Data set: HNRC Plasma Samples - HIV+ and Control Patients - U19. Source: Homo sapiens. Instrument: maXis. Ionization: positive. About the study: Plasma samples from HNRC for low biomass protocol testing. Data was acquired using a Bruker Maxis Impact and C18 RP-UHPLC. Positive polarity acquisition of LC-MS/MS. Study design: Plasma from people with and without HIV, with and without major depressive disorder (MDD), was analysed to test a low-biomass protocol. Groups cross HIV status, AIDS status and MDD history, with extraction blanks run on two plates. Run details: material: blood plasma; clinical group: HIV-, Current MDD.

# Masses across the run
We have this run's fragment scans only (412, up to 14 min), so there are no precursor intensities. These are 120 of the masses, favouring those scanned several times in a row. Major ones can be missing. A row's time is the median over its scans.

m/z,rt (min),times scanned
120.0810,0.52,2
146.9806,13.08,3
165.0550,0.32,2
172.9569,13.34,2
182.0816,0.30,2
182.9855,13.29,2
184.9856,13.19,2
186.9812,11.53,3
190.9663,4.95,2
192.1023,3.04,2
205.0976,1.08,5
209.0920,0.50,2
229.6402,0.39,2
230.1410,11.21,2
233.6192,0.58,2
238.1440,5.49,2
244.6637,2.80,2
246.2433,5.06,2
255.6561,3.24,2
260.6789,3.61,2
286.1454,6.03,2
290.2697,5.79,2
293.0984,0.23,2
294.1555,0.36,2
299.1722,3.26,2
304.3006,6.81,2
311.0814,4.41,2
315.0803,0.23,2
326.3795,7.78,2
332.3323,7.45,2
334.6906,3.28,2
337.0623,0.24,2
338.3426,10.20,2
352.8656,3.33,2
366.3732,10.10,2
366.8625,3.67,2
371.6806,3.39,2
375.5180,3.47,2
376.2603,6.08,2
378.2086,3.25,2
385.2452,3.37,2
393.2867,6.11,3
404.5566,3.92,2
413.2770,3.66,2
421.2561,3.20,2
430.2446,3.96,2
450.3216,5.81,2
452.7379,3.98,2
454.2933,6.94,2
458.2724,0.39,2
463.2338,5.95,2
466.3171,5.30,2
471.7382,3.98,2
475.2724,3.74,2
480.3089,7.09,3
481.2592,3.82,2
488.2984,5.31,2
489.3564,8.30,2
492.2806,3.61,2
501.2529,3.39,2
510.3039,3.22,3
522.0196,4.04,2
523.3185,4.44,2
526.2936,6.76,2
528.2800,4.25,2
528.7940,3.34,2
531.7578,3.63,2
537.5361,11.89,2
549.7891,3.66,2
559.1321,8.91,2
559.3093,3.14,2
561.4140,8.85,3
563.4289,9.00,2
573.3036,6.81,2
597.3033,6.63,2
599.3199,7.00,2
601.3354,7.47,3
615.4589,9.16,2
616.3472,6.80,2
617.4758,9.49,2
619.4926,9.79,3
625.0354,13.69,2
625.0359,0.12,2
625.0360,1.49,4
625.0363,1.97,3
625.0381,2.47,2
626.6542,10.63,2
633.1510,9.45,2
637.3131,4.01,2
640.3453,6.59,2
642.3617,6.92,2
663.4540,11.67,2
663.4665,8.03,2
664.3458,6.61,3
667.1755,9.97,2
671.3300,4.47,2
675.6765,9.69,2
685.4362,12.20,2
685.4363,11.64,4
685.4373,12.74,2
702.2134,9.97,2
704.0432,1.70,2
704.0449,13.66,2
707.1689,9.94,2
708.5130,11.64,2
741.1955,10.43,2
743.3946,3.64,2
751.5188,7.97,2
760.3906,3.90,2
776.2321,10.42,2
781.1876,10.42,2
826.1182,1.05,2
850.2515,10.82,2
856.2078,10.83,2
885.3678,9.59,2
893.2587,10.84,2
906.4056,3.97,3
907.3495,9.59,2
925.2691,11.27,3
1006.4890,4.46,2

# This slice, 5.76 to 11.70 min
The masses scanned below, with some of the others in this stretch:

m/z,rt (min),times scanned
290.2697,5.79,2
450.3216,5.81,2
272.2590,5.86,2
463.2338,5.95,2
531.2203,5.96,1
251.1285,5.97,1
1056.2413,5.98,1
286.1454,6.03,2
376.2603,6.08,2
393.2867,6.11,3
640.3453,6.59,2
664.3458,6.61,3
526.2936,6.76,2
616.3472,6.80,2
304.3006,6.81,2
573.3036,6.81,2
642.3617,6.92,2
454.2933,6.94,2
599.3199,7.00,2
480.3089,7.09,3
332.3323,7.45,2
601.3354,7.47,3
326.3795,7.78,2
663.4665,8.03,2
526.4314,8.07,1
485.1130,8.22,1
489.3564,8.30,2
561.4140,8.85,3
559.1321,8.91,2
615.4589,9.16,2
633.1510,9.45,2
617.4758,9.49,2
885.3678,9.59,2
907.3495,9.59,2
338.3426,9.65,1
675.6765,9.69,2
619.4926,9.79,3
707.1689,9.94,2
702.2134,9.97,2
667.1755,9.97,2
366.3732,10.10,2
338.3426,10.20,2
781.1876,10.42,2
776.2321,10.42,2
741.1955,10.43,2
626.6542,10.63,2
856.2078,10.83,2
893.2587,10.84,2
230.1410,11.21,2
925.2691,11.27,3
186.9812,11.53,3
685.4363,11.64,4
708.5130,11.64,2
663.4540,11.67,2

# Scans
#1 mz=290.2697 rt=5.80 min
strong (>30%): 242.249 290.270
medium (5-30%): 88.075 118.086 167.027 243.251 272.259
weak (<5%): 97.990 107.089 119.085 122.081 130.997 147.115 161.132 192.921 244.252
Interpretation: C16H36NO3+; most likely C16H35NO3 as [M+H]+. No structure assigned. Class: Organonitrogen compounds.
Fragment ions: 290.270 precursor; 272.259 C16H34NO2+ (loss of H2O); 242.249 C15H32NO+ (loss of CH4O2); 122.081 C4H12NO3+ (loss of C12H24); 118.086 C5H12NO2+ (loss of C11H24O); 88.075 C4H10NO+
Candidates for C16H35NO3 [M+H]+, with the chance of each: N,N-bis(2-hydroxyethyl)dodecan-1-amine oxide, CCCCCCCCCCCC[N+]([O-])(CCO)CCO, p=46%; none of these, p=54%

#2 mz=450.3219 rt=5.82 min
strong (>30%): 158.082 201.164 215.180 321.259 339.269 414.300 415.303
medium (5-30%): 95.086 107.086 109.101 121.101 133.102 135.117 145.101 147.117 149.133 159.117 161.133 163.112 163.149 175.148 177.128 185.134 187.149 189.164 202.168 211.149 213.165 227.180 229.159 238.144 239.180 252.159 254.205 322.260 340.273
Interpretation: Neutral formula C26H43NO5 ([M+H]+); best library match Glycoursodeoxycholic acid, SMILES CC(CCC(=O)NCC(=O)O)C1CCC2C3C(O)CC4CC(O)CCC4(C)C3CCC12C. Alternative with the same formula: glycodeoxycholic acid (CC(CCC(=O)NCC(=O)O)C1CCC2C3CCC4CC(O)CCC4(C)C3CC(O)C12C). Compound class: Lipids and lipid-like molecules > Steroids and steroid derivatives.
Fragment ions: 414.300 C26H40NO3+ (loss of 2 H2O); 339.269 C24H35O+; 321.259 C24H33+; 252.159 C14H22NO3+ (loss of C12H22O2); 239.180 C18H23+; 238.144 C13H20NO3+; 229.159 C16H21O+; 227.180 C17H23+; 215.180 C16H23+; 213.165 C16H21+; 211.149 C16H19+; 201.164 C15H21+; 189.164 C14H21+; 187.149 C14H19+; 177.128 C12H17O+; 175.148 C13H19+; 163.149 C12H19+; 163.112 C11H15O+; 161.133 C12H17+; 159.117 C12H15+; 158.082 C7H12NO3+; 149.133 C11H17+; 147.117 C11H15+; 145.101 C11H13+; 135.117 C10H15+; 133.102 C10H13+; 121.101 C9H13+; 109.101 C8H13+; 107.086 C8H11+; 95.086 C7H11+

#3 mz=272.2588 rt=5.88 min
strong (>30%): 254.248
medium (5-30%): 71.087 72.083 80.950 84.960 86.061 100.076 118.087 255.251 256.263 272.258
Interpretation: C16H34NO2+; most likely C16H33NO2 as [M+H]+. No structure assigned.
Fragment ions: 272.258 precursor; 254.248 C16H32NO+ (loss of H2O); 118.087 C5H12NO2+ (loss of C11H22); 100.076 C5H10NO+ (loss of C11H24O); 86.061 C4H8NO+ (loss of C12H26O); 71.087 C5H11+
Candidates for C16H33NO2 [M+H]+, with the chance of each: CCCCCCCCCCCCN1CCOC(O)C1 (in silico), p=11%; none of these, p=89%

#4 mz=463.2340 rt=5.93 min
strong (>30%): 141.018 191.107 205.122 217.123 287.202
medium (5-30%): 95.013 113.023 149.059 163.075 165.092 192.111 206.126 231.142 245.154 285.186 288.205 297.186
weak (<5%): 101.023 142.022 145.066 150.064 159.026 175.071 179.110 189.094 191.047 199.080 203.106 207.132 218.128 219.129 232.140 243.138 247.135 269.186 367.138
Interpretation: Ion formula C25H35O8+; adduct and structure open.
Fragment ions: 297.186 C20H25O2+ (loss of C5H10O6); 287.202 C19H27O2+ (loss of C6H8O6); 285.186 C19H25O2+ (loss of C6H10O6); 245.154 C16H21O2+; 217.123 C14H17O2+; 205.122 C13H17O2+; 191.107 C12H15O2+; 163.075 C10H11O2+; 149.059 C9H9O2+; 141.018 C6H5O4+; 113.023 C5H5O3+; 95.013 C5H3O2+

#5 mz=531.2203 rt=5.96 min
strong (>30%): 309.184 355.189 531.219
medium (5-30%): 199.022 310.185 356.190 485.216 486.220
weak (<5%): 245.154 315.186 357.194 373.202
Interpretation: C26H36NaO10+; most likely C26H36O10 as [M+Na]+. No structure assigned.
Fragment ions: 531.219 precursor; 485.216 C25H34NaO8+ (loss of CH2O2); 373.202 C22H29O5+ (loss of C4H7NaO5); 355.189 C20H28NaO4+ (loss of C6H8O6); 199.022 C6H8NaO6+

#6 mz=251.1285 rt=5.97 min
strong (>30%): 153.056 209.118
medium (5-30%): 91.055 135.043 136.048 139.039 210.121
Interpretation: C14H19O4+; most likely C14H18O4 as [M+H]+. No structure assigned.
Fragment ions: 209.118 C12H17O3+ (loss of C2H2O); 139.039 C7H7O3+ (loss of C7H12O); 135.043 C8H7O2+ (loss of C6H12O2); 91.055 C7H7+ (loss of C7H12O4)

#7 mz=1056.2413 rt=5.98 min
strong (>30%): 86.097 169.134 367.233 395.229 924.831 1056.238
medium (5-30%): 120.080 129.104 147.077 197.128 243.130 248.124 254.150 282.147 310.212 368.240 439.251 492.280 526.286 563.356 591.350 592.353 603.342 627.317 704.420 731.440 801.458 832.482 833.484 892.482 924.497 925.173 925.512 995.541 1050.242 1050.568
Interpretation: Small ions: 169.134 C9H17N2O+, 86.097 C5H12N+. Commonly read as 86.097 (leucine or isoleucine immonium), though other structures fit.

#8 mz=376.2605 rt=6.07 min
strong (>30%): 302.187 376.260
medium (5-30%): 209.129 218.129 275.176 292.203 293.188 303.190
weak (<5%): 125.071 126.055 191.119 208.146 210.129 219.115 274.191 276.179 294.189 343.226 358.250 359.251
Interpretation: Ion formula C21H34N3O3+; adduct and structure open. Class: Benzene and substituted derivatives.
Fragment ions: 376.260 precursor; 358.250 C21H32N3O2+ (loss of H2O); 302.187 C17H24N3O2+ (loss of C4H10O); 293.188 C16H25N2O3+ (loss of C5H9N); 292.203 C16H26N3O2+ (loss of C5H8O); 275.176 C16H23N2O2+ (loss of C5H11NO); 274.191 C16H24N3O+ (loss of C5H10O2); 218.129 C12H16N3O+ (loss of C9H18O2); 209.129 C11H17N2O2+ (loss of C10H17NO); 126.055 C6H8NO2+; 125.071 C6H9N2O+

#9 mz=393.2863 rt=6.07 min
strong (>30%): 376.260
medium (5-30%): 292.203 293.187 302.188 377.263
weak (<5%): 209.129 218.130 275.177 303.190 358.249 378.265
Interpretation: [M+NH4]+ of C21H33N3O3; best candidate, uncertain: CC(C)(C)C(=O)Nc1cc(NC(=O)C(C)(C)C)cc(NC(=O)C(C)(C)C)c1. Class: Benzene and substituted derivatives.
Fragment ions: 376.260 C21H34N3O3+ (loss of NH3); 302.188 C19H26O3+•; 293.187 C16H25N2O3+ (loss of C5H12N2); 292.203 C16H26N3O2+ (loss of C5H11NO); 209.129 C11H17N2O2+ (loss of C10H20N2O)
Candidates for C21H33N3O3 [M+NH4]+, with the chance of each: CC(C)(C)C(=O)Nc1cc(NC(=O)C(C)(C)C)cc(NC(=O)C(C)(C)C)c1, p=67%; N-[3,5-bis(2-methylbutanoylamino)phenyl]-2-methylbutanamide, CCC(C)C(=O)Nc1cc(NC(=O)C(C)CC)cc(NC(=O)C(C)CC)c1, p=5%; none of these, p=28%

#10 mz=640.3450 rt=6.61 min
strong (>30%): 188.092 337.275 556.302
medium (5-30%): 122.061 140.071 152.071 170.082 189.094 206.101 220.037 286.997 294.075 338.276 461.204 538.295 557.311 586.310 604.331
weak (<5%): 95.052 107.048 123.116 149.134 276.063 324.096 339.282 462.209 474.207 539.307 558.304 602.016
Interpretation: C29H55NO12P+; most likely C29H54NO12P as [M+H]+. No structure assigned. Class: Glycerophospholipids.
Fragment ions: 557.311 C25H50O11P+ (loss of C4H5NO); 538.295 C28H45NO7P+; 337.275 C21H37O3+; 220.037 C7H11NO5P+; 188.092 C8H14NO4+; 170.082 C8H12NO3+; 152.071 C8H10NO2+; 140.071 C7H10NO2+; 122.061 C7H8NO+
Candidates for C29H54NO12P [M+H]+, with the chance of each: CCCCCC=CCC=CCCCCCCCC(=O)OCC(O)COP(=O)(O)OCCNCC1(O)OCC(O)C(O)C1O, p=44%; CCCCCC=CCC=CCCCCCCCC(=O)OC(CO)COP(=O)(O)OCCNCC1(O)OCC(O)C(O)C1O, p=27%; Hexosyl LPE 18:2, CCCCCC=CCC=CCCCCCCCC(=O)OC(CO)COP(=O)(O)OCCNC1OC(CO)C(O)C(O)C1O, p=6%; none of these, p=23%

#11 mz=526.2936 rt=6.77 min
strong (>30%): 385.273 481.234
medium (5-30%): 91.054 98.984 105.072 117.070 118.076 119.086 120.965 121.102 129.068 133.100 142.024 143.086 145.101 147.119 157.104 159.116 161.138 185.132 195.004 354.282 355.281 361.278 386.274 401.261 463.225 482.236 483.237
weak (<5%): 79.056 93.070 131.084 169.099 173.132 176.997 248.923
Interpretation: lysophosphatidylethanolamine; LPE 22:6; C27H44NO7P; [M+H]+.
Fragment ions: 481.234 C25H38O7P+ (loss of C2H7N); 463.225 C25H36O6P+; 385.273 C25H37O3+ (loss of C2H8NO4P); 185.132 C14H17+; 173.132 C13H17+; 169.099 C6H18O3P+; 145.101 C11H13+; 143.086 C11H11+; 121.102 C9H13+; 119.086 C9H11+; 117.070 C9H9+; 98.984 H4O4P+; 93.070 C7H9+; 91.054 C7H7+

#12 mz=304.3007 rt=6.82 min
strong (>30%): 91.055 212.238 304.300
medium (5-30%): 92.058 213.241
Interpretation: [M]+ of C21H38N: Benzododecinium, CCCCCCCCCCCC[N+](C)(C)Cc1ccccc1, or an isomer much like it. Class: Benzene and substituted derivatives.
Fragment ions: 304.300 precursor; 212.238 C14H30N+ (loss of C7H8); 91.055 C7H7+

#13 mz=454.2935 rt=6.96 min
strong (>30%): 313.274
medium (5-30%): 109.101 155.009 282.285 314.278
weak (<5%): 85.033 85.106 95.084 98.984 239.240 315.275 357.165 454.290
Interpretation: [M+H]+ of LPE 16:0, C21H44NO7P (rule-based lipid annotation).
Fragment ions: 454.290 precursor; 313.274 C19H37O3+ (loss of C2H8NO4P); 109.101 C8H13+; 98.984 H4O4P+

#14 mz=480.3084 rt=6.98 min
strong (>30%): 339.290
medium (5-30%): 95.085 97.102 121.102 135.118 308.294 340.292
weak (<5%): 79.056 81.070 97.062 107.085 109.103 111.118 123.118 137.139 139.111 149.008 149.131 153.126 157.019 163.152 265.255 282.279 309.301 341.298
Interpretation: [M+H]+ of LPE 18:1, C23H46NO7P (rule-based lipid annotation). Double-bond position and branching are not determined.
Fragment ions: 339.290 C21H39O3+ (loss of C2H8NO4P); 121.102 C9H13+; 111.118 C8H15+; 97.102 C7H13+; 95.085 C7H11+

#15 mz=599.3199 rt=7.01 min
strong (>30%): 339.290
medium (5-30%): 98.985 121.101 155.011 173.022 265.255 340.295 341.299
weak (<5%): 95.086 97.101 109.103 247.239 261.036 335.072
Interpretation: C27H52O12P+; most likely C27H51O12P as [M+H]+. No structure assigned. Class: Glycerophospholipids.
Fragment ions: 339.290 C21H39O3+; 173.022 C3H10O6P+; 155.011 C3H8O5P+; 121.101 C9H13+; 98.985 H4O4P+

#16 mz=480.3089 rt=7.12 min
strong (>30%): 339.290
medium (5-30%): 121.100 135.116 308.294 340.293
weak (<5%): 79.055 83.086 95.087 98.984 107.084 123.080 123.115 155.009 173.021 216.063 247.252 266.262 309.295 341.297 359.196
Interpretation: lysophosphatidylethanolamine; LPE 18:1; C23H46NO7P; [M+H]+.
Fragment ions: 339.290 C21H39O3+ (loss of C2H8NO4P); 308.294 C20H38NO+ (loss of C3H9O6P); 216.063 C5H15NO6P+

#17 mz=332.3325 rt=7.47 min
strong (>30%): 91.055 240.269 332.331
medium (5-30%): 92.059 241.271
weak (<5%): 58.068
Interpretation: [M]+ of C23H42N: Benzyl-dimethyl-tetradecylammonium, CCCCCCCCCCCCCC[N+](C)(C)Cc1ccccc1, or an isomer much like it. Class: Benzene and substituted derivatives.
Fragment ions: 332.331 precursor; 240.269 C16H34N+ (loss of C7H8); 91.055 C7H7+

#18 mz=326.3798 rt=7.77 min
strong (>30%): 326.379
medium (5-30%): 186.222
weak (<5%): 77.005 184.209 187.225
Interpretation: Ion formula C22H48N+; adduct and structure open. Class: Organonitrogen compounds.
Fragment ions: 326.379 precursor; 186.222 C12H28N+ (loss of C10H20)

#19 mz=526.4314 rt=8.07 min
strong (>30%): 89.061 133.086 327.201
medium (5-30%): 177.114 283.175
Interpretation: C27H60NO8+; most likely C27H56O8 as [M+NH4]+. No structure assigned. Class: Organooxygen compounds.
Fragment ions: 327.201 C14H31O8+ (loss of C13H29N); 283.175 C12H27O7+
Candidates for C27H56O8 [M+NH4]+, with the chance of each: CCCCCCCCCCCCCOCCOCCOCCOCCOCCOCCOCCO, p=19%; CCCCCCCCCCCC(C)OCCOCCOCCOCCOCCOCCOCCO (in silico), p=10%; none of these, p=71%

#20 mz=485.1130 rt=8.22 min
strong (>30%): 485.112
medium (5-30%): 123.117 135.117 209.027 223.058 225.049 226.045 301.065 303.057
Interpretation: Ion formula C23H21F3N2NaO3S+; adduct and structure open. Another ion of the same compound would help confirm this.
Fragment ions: 485.112 precursor; 209.027 C10H9O3S+; 123.117 C9H15+

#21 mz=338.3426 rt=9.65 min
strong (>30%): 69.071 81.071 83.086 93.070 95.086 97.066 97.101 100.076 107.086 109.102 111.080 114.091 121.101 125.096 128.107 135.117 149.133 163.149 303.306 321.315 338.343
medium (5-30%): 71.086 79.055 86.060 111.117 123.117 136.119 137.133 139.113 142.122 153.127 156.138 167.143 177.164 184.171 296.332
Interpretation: Ion formula C22H44NO+; adduct and structure open. Class: Fatty Acyls.
Fragment ions: 338.343 precursor; 321.315 C22H41O+ (loss of NH3); 303.306 C22H39+ (loss of H2O + NH3); 296.332 C20H42N+ (loss of C2H2O); 177.164 C13H21+; 167.143 C11H19O+ (loss of C11H25N); 163.149 C12H19+; 156.138 C9H18NO+ (loss of C13H26); 153.127 C10H17O+ (loss of C12H27N); 149.133 C11H17+; 142.122 C8H16NO+ (loss of C14H28); 139.113 C9H15O+ (loss of C13H29N); 137.133 C10H17+; 135.117 C10H15+; 128.107 C7H14NO+; 125.096 C8H13O+; 123.117 C9H15+; 121.101 C9H13+; 114.091 C6H12NO+; 111.117 C8H15+; 111.080 C7H11O+; 109.102 C8H13+; 107.086 C8H11+; 100.076 C5H10NO+; 97.101 C7H13+; 97.066 C6H9O+; 95.086 C7H11+; 93.070 C7H9+; 86.060 C4H8NO+; 83.086 C6H11+; 81.071 C6H9+; 79.055 C6H7+; 71.086 C5H11+; 69.071 C5H9+

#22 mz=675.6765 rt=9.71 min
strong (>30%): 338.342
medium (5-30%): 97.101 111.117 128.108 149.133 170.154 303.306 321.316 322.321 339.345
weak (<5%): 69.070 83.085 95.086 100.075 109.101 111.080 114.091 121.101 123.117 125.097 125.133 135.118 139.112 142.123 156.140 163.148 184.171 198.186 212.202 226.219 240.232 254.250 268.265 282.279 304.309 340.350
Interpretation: Ion formula C44H87N2O2+; adduct and structure open. Class: Fatty Acyls.
Fragment ions: 338.342 C22H44NO+; 321.316 C22H41O+; 303.306 C22H39+; 170.154 C10H20NO+; 149.133 C11H17+; 135.118 C10H15+; 128.108 C7H14NO+; 121.101 C9H13+; 114.091 C6H12NO+; 111.117 C8H15+; 97.101 C7H13+; 83.085 C6H11+

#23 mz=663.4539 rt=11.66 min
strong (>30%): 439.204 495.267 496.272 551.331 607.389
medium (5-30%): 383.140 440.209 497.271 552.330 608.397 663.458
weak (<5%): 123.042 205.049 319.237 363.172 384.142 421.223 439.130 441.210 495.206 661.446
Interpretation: [M+H]+ of Tris(2,4-di-tert-butylphenyl)phosphate (C42H63O4P); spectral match. CC(C)(C)c1ccc(OP(=O)(Oc2ccc(C(C)(C)C)cc2C(C)(C)C)Oc2ccc(C(C)(C)C)cc2C(C)(C)C)c(C(C)(C)C)c1. (Organic acids and derivatives > Organic phosphoric acids and derivatives).
Fragment ions: 663.458 precursor; 607.389 C38H56O4P+ (loss of C4H8); 551.331 C34H48O4P+ (loss of C8H16); 495.267 C30H40O4P+ (loss of C12H24); 439.204 C26H32O4P+; 383.140 C22H24O4P+

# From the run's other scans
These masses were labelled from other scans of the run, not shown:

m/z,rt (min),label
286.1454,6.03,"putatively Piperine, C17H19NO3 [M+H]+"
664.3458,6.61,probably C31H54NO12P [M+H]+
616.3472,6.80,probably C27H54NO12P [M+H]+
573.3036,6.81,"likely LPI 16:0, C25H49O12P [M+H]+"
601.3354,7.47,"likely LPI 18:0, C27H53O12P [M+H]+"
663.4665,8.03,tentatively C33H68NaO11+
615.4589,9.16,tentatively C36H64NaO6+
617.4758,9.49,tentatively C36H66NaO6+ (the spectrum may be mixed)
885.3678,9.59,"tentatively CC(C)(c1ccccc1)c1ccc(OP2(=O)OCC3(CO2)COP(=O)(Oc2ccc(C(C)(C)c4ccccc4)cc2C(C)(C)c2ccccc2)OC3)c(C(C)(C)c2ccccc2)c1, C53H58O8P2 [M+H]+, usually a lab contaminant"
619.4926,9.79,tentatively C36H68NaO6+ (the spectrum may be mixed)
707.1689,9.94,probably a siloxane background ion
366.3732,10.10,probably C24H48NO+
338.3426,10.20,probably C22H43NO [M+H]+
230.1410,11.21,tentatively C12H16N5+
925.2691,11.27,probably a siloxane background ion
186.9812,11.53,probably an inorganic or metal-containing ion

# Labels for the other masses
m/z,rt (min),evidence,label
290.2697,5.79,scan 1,probably C16H35NO3 [M+H]+
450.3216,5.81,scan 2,"putatively Glycoursodeoxycholic acid or an isomer, C26H43NO5 [M+H]+"
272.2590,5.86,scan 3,probably C16H33NO2 [M+H]+
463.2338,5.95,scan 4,C25H35O8+
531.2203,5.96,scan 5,probably C26H36O10 [M+Na]+
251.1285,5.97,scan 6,probably C14H18O4 [M+H]+
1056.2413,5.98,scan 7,unknown
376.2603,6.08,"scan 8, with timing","probably [M+H]+ of the molecule that gives 393.2867 (C21H33N3O3), usually a lab contaminant"
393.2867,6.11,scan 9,"tentatively CC(C)(C)C(=O)Nc1cc(NC(=O)C(C)(C)C)cc(NC(=O)C(C)(C)C)c1, C21H33N3O3 [M+NH4]+, usually a lab contaminant"
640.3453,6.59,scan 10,probably C29H54NO12P [M+H]+
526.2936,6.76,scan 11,"LPE 22:6, C27H44NO7P [M+H]+"
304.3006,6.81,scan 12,"Benzododecinium or an isomer, C21H38N [M]+, usually a lab contaminant"
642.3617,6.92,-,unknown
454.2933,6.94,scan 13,"LPE 16:0, C21H44NO7P [M+H]+"
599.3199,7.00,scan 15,probably C27H51O12P [M+H]+
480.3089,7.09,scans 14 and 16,"LPE 18:1, C23H46NO7P [M+H]+"
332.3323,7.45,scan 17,"Benzyl-dimethyl-tetradecylammonium or an isomer, C23H42N [M]+, usually a lab contaminant"
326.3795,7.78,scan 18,C22H48N+
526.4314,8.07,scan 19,probably C27H56O8 [M+NH4]+
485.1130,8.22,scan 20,probably C23H21F3N2NaO3S+
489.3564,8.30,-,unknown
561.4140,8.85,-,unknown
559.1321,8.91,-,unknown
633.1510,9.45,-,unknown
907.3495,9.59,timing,"probably [M+Na]+ of the molecule that gives 885.3678 (C53H58O8P2), usually a lab contaminant"
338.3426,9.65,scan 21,C22H44NO+
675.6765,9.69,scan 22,C44H87N2O2+
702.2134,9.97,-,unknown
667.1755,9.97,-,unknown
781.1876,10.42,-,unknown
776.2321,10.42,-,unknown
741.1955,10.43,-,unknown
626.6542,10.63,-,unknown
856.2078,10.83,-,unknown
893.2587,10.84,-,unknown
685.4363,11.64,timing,"probably [M+Na]+ of the molecule that gives 663.4540 (putatively Tris(2,4-di-tert-butylphenyl)phosphate), usually a lab contaminant"
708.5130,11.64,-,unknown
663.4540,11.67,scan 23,"putatively Tris(2,4-di-tert-butylphenyl)phosphate, C42H63O4P [M+H]+, usually a lab contaminant"

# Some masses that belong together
- At 6.11 min, 2 masses probably come from one molecule, tentatively CC(C)(C)C(=O)Nc1cc(NC(=O)C(C)(C)C)cc(NC(=O)C(C)(C)C)c1 (C21H33N3O3), usually a lab contaminant: 393.2867 [M+NH4]+ and 376.2603 [M+H]+.
- At 9.59 min, 2 masses probably come from one molecule, tentatively CC(C)(c1ccccc1)c1ccc(OP2(=O)OCC3(CO2)COP(=O)(Oc2ccc(C(C)(C)c4ccccc4)cc2C(C)(C)c2ccccc2)OC3)c(C(C)(C)c2ccccc2)c1 (C53H58O8P2), usually a lab contaminant: 885.3678 [M+H]+ and 907.3495 [M+Na]+.
- At 11.67 min, 2 masses probably come from one molecule, putatively Tris(2,4-di-tert-butylphenyl)phosphate (C42H63O4P), usually a lab contaminant: 663.4540 [M+H]+ and 685.4363 [M+Na]+.